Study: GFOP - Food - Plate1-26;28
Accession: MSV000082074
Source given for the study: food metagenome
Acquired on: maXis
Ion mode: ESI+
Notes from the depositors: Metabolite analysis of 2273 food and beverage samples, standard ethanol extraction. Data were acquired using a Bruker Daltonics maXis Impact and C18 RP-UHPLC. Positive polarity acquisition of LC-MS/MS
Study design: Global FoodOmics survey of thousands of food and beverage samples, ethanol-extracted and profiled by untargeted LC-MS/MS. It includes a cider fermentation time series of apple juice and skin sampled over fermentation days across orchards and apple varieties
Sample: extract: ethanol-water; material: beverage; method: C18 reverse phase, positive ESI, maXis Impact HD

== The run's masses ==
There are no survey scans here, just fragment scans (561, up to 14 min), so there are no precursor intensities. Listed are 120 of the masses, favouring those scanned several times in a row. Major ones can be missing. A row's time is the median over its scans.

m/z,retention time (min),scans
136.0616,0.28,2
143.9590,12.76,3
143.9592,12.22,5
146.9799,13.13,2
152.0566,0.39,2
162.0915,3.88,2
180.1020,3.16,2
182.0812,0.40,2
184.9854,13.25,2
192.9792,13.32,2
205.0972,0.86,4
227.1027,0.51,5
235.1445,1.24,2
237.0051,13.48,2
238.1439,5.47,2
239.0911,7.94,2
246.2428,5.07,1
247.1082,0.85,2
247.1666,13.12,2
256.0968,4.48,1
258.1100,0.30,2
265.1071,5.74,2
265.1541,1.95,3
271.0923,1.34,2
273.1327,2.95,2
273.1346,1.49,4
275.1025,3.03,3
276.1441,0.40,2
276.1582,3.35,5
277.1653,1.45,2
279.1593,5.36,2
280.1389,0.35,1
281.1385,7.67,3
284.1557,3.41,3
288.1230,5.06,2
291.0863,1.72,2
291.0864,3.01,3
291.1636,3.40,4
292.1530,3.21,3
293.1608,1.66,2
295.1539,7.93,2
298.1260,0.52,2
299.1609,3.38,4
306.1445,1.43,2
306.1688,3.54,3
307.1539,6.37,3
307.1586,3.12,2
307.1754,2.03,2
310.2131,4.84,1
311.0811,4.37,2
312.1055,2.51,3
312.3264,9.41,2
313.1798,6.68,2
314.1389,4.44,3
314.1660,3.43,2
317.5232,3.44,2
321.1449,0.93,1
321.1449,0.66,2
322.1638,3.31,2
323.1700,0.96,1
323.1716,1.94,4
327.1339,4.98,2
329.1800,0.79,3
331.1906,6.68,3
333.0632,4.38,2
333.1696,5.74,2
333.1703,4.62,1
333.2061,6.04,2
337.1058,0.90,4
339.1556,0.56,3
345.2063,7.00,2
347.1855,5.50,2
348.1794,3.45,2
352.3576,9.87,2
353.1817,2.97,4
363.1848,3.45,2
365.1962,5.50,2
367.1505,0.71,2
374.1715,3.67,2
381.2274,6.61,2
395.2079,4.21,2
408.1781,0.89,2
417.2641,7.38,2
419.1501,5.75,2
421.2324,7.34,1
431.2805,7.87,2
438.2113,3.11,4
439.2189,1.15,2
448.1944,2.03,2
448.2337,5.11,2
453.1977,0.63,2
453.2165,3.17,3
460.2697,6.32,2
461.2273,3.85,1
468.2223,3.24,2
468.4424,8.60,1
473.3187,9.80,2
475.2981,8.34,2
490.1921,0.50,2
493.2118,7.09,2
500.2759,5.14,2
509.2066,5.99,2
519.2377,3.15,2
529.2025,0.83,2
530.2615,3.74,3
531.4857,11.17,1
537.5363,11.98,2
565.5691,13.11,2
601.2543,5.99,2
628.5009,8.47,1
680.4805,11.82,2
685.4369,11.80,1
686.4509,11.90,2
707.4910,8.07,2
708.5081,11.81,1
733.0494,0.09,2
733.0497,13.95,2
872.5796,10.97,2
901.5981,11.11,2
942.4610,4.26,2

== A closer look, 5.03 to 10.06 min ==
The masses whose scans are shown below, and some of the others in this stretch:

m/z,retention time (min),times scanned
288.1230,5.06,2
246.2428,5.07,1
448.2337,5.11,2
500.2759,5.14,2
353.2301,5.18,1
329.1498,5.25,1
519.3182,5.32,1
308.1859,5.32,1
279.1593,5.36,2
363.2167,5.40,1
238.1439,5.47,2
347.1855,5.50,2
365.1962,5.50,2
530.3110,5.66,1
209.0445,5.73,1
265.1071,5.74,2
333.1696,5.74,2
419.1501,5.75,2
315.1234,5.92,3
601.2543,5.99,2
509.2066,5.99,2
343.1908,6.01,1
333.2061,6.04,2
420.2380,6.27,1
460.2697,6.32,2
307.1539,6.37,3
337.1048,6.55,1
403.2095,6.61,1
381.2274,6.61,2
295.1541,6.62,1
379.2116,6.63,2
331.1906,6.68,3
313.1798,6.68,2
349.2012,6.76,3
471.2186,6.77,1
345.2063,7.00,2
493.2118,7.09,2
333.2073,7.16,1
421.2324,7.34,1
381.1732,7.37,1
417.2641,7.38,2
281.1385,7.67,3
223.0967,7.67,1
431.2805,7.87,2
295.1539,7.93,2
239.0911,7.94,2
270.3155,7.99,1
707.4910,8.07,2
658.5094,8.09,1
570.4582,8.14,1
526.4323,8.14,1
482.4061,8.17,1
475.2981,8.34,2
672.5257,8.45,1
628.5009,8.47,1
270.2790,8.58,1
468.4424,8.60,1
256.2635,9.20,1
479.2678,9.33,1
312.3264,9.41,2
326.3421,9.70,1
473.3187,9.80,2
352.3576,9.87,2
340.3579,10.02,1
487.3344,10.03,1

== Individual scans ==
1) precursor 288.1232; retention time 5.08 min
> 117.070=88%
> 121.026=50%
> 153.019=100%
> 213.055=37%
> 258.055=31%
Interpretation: Tentative composition C16H18NO4+.
Fragment ions: 117.070 C9H9+; 153.019 C7H5O4+; 213.055 C13H9O3+ (C3H9NO lost)

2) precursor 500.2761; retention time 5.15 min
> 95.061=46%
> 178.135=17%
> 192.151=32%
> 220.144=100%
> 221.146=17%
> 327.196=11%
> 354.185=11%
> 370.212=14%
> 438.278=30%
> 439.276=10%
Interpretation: Small ions: 95.061 C5H7N2+. No formula scored well. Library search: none.

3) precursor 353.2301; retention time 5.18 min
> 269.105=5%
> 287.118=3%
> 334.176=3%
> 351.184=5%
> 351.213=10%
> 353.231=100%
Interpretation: Tentative composition C18H34NaO5+.

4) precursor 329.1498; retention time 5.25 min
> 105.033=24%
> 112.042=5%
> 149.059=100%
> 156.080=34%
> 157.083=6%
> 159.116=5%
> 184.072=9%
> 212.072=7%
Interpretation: Likely formula C18H20N2O4 ([M+H]+, ion C18H21N2O4+).
Fragment ions: 105.033 C7H5O+; 149.059 C9H9O2+; 156.080 C11H10N+; 159.116 C12H15+

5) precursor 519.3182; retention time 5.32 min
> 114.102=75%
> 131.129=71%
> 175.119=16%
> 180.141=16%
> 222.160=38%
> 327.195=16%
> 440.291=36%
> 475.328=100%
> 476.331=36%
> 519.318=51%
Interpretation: Losses from the precursor: CO2 to 475.328. Small ions: 131.129 C5H15N4+, 114.102 C5H12N3+. Ranked ion formulas (unconfirmed): C27H43N4O6+, score 0.12. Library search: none.

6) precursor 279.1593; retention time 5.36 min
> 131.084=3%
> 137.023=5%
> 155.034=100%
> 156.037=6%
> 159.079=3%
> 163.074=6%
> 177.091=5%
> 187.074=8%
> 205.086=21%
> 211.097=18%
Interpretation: Likely CC(C)=CCC1=C(O)C(O)(CC=C(C)C)C(=O)CC1=O (C16H22O4, [M+H]+).
Candidates for C16H22O4 [M+H]+, with the chance of each: CC(C)=CCC1=C(O)C(O)(CC=C(C)C)C(=O)CC1=O 74%; something else 26%
Fragment ions: 137.023 C7H5O3+; 155.034 C7H7O4+; 163.074 C10H11O2+; 177.091 C11H13O2+; 205.086 C12H13O3+ (C4H10O lost); 211.097 C11H15O4+ (C5H8 lost)

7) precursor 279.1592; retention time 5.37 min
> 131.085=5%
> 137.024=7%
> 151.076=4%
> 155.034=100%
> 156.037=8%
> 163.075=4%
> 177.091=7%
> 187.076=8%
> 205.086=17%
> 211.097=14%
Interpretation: Likely CC(C)=CCC1=C(O)C(O)(CC=C(C)C)C(=O)CC1=O (C16H22O4, [M+H]+).
Candidates for C16H22O4 [M+H]+, with the chance of each: CC(C)=CCC1=C(O)C(O)(CC=C(C)C)C(=O)CC1=O 74%; something else 26%
Fragment ions: 131.085 C10H11+; 137.024 C7H5O3+; 151.076 C9H11O2+; 155.034 C7H7O4+; 163.075 C10H11O2+; 177.091 C11H13O2+; 205.086 C12H13O3+ (C4H10O lost); 211.097 C11H15O4+ (C5H8 lost)

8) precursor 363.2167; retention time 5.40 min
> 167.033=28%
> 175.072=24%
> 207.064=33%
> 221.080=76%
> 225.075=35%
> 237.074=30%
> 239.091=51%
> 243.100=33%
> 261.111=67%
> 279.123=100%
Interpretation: Likely formula C21H30O5 ([M+H]+, ion C21H31O5+).

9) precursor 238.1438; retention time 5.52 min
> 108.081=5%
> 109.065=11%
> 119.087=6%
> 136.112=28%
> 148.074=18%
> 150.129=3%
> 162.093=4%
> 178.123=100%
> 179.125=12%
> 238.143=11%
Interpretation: Likely formula C13H19NO3 ([M+H]+, ion C13H20NO3+).
Fragment ions: 108.081 C7H10N+; 109.065 C7H9O+; 136.112 C9H14N+; 178.123 C11H16NO+ (C2H4O2 lost); 238.143 precursor

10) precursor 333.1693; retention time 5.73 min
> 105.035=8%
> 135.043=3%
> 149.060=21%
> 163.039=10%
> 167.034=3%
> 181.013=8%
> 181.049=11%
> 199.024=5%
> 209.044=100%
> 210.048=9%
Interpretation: Tentative composition C19H25O5+.
Fragment ions: 149.060 C9H9O2+; 163.039 C9H7O3+; 181.013 C8H5O5+; 181.049 C9H9O4+; 209.044 C10H9O5+

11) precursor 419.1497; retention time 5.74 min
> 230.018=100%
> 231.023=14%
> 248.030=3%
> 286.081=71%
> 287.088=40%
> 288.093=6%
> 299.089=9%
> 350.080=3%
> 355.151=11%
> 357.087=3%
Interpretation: No formula scored well. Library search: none.

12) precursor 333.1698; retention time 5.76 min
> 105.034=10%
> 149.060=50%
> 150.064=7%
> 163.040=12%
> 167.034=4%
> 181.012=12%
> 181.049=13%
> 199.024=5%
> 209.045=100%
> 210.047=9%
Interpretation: Tentative composition C19H25O5+.
Fragment ions: 105.034 C7H5O+; 149.060 C9H9O2+; 163.040 C9H7O3+; 181.012 C8H5O5+; 181.049 C9H9O4+; 209.045 C10H9O5+

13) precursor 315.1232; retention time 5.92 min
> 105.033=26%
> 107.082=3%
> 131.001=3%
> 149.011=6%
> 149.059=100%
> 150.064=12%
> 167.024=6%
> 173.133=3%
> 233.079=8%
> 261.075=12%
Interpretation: [M+H]+ of C18H18O5; probably Diethylene glycol dibenzoate, O=C(OCCOCCOC(=O)c1ccccc1)c1ccccc1 or a near isomer.
Candidates for C18H18O5 [M+H]+, with the chance of each: Diethylene glycol dibenzoate, O=C(OCCOCCOC(=O)c1ccccc1)c1ccccc1 41%; something else 59%
Fragment ions: 105.033 C7H5O+; 149.059 C9H9O2+; 261.075 C14H13O5+ (C4H6 lost)

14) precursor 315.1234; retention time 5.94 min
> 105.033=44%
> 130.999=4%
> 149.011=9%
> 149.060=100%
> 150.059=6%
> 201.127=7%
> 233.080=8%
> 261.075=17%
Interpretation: [M+H]+ of C18H18O5; probably Diethylene glycol dibenzoate, O=C(OCCOCCOC(=O)c1ccccc1)c1ccccc1 or a near isomer.
Candidates for C18H18O5 [M+H]+, with the chance of each: Diethylene glycol dibenzoate, O=C(OCCOCCOC(=O)c1ccccc1)c1ccccc1 41%; something else 59%
Fragment ions: 105.033 C7H5O+; 149.060 C9H9O2+; 201.127 C14H17O+; 233.080 C13H13O4+ (C5H6O lost); 261.075 C14H13O5+ (C4H6 lost)

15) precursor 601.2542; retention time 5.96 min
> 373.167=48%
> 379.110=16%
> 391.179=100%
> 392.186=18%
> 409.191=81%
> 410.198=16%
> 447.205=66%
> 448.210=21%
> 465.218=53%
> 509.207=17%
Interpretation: Ranked ion formulas (unconfirmed): C26H41N4O10S+, score 0.16. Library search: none.

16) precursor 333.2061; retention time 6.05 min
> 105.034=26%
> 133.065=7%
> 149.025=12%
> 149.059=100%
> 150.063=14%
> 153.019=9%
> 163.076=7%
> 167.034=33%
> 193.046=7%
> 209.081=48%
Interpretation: Likely formula C20H28O4 ([M+H]+, ion C20H29O4+).
Candidates for C20H28O4 [M+H]+, with the chance of each: Hulupone, CC(C)=CCC1(CC=C(C)C)C(=O)C(O)=C(C(=O)CC(C)C)C1=O 17%; something else 83%
Fragment ions: 105.034 C7H5O+; 133.065 C9H9O+; 149.059 C9H9O2+; 153.019 C7H5O4+; 163.076 C10H11O2+; 167.034 C8H7O4+; 209.081 C11H13O4+

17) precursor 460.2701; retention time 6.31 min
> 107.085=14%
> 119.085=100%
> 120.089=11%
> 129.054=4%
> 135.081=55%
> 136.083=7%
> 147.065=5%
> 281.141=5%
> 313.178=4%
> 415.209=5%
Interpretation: Tentative composition C26H38NO6+. A better scan would help confirm this.
Fragment ions: 107.085 C8H11+; 119.085 C9H11+; 129.054 C6H9O3+; 135.081 C9H11O+; 147.065 C6H11O4+

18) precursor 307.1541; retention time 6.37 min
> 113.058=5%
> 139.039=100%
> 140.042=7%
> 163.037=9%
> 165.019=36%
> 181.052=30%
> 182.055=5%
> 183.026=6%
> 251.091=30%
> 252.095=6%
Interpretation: Losses from the precursor: C4H8 to 251.091. Small ions: 139.039 C7H7O3+. No formula scored well. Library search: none.

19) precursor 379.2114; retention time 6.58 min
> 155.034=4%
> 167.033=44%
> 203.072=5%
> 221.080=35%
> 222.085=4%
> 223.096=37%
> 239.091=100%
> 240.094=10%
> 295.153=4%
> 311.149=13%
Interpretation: Losses from the precursor: C5H8 to 311.149. Ranked ion formulas (unconfirmed): C21H31O6+, score 0.83. Top candidate: [M+H]+ of C21H30O6. Assuming C21H31O6+: peaks explained: 311.149 C16H23O6+, 295.153 C16H23O5+, 239.091 C12H15O5+, 223.096 C12H15O4+, 221.080 C12H13O4+, 167.033 C8H7O4+, 155.034 C7H7O4+. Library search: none.

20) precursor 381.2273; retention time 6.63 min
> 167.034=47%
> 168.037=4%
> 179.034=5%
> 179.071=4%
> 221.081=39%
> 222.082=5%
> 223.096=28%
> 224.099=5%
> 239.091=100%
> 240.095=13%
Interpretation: Likely formula C21H32O6 ([M+H]+, ion C21H33O6+).
Fragment ions: 167.034 C8H7O4+; 179.034 C9H7O4+; 221.081 C12H13O4+; 223.096 C12H15O4+; 239.091 C12H15O5+

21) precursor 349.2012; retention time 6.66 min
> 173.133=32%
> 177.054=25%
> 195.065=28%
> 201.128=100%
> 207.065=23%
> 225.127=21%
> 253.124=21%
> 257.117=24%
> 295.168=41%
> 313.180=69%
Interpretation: [M+H]+ of C20H28O5; best candidate, uncertain: Isocohumulone, CC(C)=CCC(=O)C1(O)C(O)=C(C(=O)C(C)C)C(=O)C1CC=C(C)C.
Candidates for C20H28O5 [M+H]+, with the chance of each: Isocohumulone, CC(C)=CCC(=O)C1(O)C(O)=C(C(=O)C(C)C)C(=O)C1CC=C(C)C 56%; CC(C)=CCC12CC(C(C)(C)O)C(C(=O)C(C(=O)C(C)C)=C1O)C2=O 8%; something else 36%
Fragment ions: 173.133 C13H17+; 177.054 C10H9O3+; 195.065 C10H11O4+; 201.128 C14H17O+; 207.065 C11H11O4+; 313.180 C20H25O3+ (2 H2O lost)

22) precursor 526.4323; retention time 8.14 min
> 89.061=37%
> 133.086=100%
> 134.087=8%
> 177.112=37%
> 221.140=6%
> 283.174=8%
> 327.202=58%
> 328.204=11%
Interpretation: Likely formula C27H56O8 ([M+NH4]+, ion C27H60NO8+). Likely class: Organooxygen compounds.
Candidates for C27H56O8 [M+NH4]+, with the chance of each: CCCCCCCCCCCCCOCCOCCOCCOCCOCCOCCOCCO 19%; CCCCCCCCCCCC(C)OCCOCCOCCOCCOCCOCCOCCO (in silico) 10%; something else 71%
Fragment ions: 283.174 C12H27O7+; 327.202 C14H31O8+

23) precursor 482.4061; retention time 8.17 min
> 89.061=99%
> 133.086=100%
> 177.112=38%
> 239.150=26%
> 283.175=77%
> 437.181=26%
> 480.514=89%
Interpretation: Likely formula C25H52O7 ([M+NH4]+, ion C25H56NO7+). Likely class: Organooxygen compounds.
Candidates for C25H52O7 [M+NH4]+, with the chance of each: CCCCCCCCCCCCCOCCOCCOCCOCCOCCOCCO 23%; CCCCCCCCCCCC(C)OCCOCCOCCOCCOCCOCCO (in silico) 10%; something else 67%
Fragment ions: 239.150 C10H23O6+; 283.175 C12H27O7+

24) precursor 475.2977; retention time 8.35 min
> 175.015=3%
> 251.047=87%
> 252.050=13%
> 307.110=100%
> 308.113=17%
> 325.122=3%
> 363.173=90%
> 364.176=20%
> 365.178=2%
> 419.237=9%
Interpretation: Likely formula C28H43O4P ([M+H]+, ion C28H44O4P+). Likely class: Organic phosphoric acids and derivatives.
Fragment ions: 251.047 C12H12O4P+; 307.110 C16H20O4P+; 363.173 C20H28O4P+

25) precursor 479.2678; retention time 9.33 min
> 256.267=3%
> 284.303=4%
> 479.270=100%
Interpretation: Tentative composition C28H41NaO3P+. Another ion of the same compound would help confirm this.

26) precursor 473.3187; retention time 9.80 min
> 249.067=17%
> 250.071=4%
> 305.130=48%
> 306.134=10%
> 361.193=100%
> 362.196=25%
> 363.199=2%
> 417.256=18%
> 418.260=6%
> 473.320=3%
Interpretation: Likely formula C29H45O3P ([M+H]+, ion C29H46O3P+). Likely class: Benzene and substituted derivatives.
Candidates for C29H45O3P [M+H]+, with the chance of each: CC(C)(C)c1ccc(OP(C)(=O)Oc2ccc(C(C)(C)C)cc2C(C)(C)C)c(C(C)(C)C)c1 25%; bis(2,4-ditert-butylphenyl) methyl phosphite, COP(Oc1ccc(C(C)(C)C)cc1C(C)(C)C)Oc1ccc(C(C)(C)C)cc1C(C)(C)C 14%; Cc1cc(C(C)(C)C)c(OP(O)Oc2ccc(C(C)(C)C)cc2C(C)(C)C)c(C(C)(C)C)c1 11%; something else 50%
Fragment ions: 249.067 C13H14O3P+; 305.130 C17H22O3P+; 361.193 C21H30O3P+; 417.256 C25H38O3P+ (C4H8 lost); 473.320 precursor

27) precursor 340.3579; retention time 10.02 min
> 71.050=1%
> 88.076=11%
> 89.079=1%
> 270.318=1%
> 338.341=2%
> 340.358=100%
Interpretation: Likely formula C22H45NO ([M+H]+, ion C22H46NO+).
Candidates for C22H45NO [M+H]+, with the chance of each: N-octadecylbutanamide, CCCCCCCCCCCCCCCCCCNC(=O)CCC 6%; 2-methyl-N-octadecylpropanamide, CCCCCCCCCCCCCCCCCCNC(=O)C(C)C 4%; 4-octadecylmorpholine, CCCCCCCCCCCCCCCCCCN1CCOCC1 3%; something else 87%
Fragment ions: 71.050 C4H7O+; 88.076 C4H10NO+; 340.358 precursor

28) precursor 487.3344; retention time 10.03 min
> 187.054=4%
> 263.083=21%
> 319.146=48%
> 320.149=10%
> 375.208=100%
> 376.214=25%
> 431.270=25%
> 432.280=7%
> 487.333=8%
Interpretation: Likely formula C30H47O3P ([M+H]+, ion C30H48O3P+). Likely class: Benzene and substituted derivatives.
Candidates for C30H47O3P [M+H]+, with the chance of each: CCP(=O)(Oc1ccc(C(C)(C)C)cc1C(C)(C)C)Oc1ccc(C(C)(C)C)cc1C(C)(C)C (in silico) 8%; bis(2,4-ditert-butyl-6-methylphenyl) hydrogen phosphite, Cc1cc(C(C)(C)C)cc(C(C)(C)C)c1OP(O)Oc1c(C)cc(C(C)(C)C)cc1C(C)(C)C 6%; bis(2,4-ditert-butylphenyl) ethyl phosphite, CCOP(Oc1ccc(C(C)(C)C)cc1C(C)(C)C)Oc1ccc(C(C)(C)C)cc1C(C)(C)C 4%; bis(2,6-ditert-butyl-4-methylphenyl) hydrogen phosphite, Cc1cc(C(C)(C)C)c(OP(O)Oc2c(C(C)(C)C)cc(C)cc2C(C)(C)C)c(C(C)(C)C)c1 4%; something else 78%
Fragment ions: 263.083 C14H16O3P+; 319.146 C18H24O3P+; 375.208 C22H32O3P+; 376.214 C22H33O3P+•; 431.270 C26H40O3P+ (C4H8 lost); 487.333 precursor

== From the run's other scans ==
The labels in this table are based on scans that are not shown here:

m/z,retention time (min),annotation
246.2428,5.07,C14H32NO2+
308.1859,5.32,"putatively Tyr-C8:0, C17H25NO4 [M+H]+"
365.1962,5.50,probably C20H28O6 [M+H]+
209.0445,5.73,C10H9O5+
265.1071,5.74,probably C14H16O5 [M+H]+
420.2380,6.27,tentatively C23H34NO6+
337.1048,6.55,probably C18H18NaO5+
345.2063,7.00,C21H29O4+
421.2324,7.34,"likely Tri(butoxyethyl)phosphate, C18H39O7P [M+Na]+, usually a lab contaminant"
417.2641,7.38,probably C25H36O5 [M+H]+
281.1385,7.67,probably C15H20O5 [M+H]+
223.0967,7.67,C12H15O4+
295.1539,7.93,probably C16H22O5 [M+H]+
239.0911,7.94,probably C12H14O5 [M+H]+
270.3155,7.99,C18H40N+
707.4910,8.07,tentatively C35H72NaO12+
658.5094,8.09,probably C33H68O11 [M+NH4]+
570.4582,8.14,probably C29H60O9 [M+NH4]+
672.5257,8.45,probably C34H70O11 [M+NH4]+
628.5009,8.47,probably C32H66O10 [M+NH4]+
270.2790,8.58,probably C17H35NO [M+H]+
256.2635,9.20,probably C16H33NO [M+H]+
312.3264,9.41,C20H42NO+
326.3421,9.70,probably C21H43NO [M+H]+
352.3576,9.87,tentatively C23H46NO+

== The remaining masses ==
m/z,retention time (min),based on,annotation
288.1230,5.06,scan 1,tentatively C16H18NO4+
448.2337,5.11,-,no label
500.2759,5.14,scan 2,no label
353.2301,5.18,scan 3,tentatively C18H34NaO5+
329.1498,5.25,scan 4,probably C18H20N2O4 [M+H]+
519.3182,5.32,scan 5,no label
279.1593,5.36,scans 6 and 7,"likely CC(C)=CCC1=C(O)C(O)(CC=C(C)C)C(=O)CC1=O, C16H22O4 [M+H]+"
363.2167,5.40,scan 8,probably C21H30O5 [M+H]+
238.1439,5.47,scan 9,probably C13H19NO3 [M+H]+
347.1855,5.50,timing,probably [M+H-H2O]+ of the molecule that gives 365.1962 (C20H28O6)
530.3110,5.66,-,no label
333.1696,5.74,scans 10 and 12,tentatively C19H25O5+
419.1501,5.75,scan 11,no label
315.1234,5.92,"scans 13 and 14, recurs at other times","likely Diethylene glycol dibenzoate or an isomer, C18H18O5 [M+H]+, usually a lab contaminant (perhaps background, or a peak's tail)"
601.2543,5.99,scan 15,no label
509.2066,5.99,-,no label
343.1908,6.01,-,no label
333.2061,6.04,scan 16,probably C20H28O4 [M+H]+
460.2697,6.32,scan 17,tentatively C26H38NO6+
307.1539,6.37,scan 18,no label
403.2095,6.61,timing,probably [M+Na]+ of the molecule that gives 381.2274 (C21H32O6)
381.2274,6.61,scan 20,probably C21H32O6 [M+H]+
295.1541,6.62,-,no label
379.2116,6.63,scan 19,no label
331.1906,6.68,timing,probably [M+H-H2O]+ of the molecule that gives 349.2012 (tentatively Isocohumulone)
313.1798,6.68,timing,probably [M+H-2H2O]+ of the molecule that gives 349.2012 (tentatively Isocohumulone)
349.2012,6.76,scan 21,"tentatively Isocohumulone, C20H28O5 [M+H]+"
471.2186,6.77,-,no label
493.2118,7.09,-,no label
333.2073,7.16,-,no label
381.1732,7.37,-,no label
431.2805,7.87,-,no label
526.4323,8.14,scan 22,probably C27H56O8 [M+NH4]+
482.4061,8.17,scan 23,probably C25H52O7 [M+NH4]+
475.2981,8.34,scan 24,probably C28H43O4P [M+H]+
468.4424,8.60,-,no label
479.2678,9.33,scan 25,tentatively C28H41NaO3P+
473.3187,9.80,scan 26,probably C29H45O3P [M+H]+
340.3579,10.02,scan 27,probably C22H45NO [M+H]+
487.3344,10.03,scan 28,probably C30H47O3P [M+H]+

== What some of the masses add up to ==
- At 5.50 min, 2 masses probably come from one molecule, C20H28O6: 365.1962 [M+H]+ and 347.1855 [M+H-H2O]+.
- At 6.61 min, 2 masses probably come from one molecule, C21H32O6: 381.2274 [M+H]+ and 403.2095 [M+Na]+.
- At 6.76 min, 3 masses probably come from one molecule, tentatively Isocohumulone (C20H28O5): 349.2012 [M+H]+, 331.1906 [M+H-H2O]+ and 313.1798 [M+H-2H2O]+.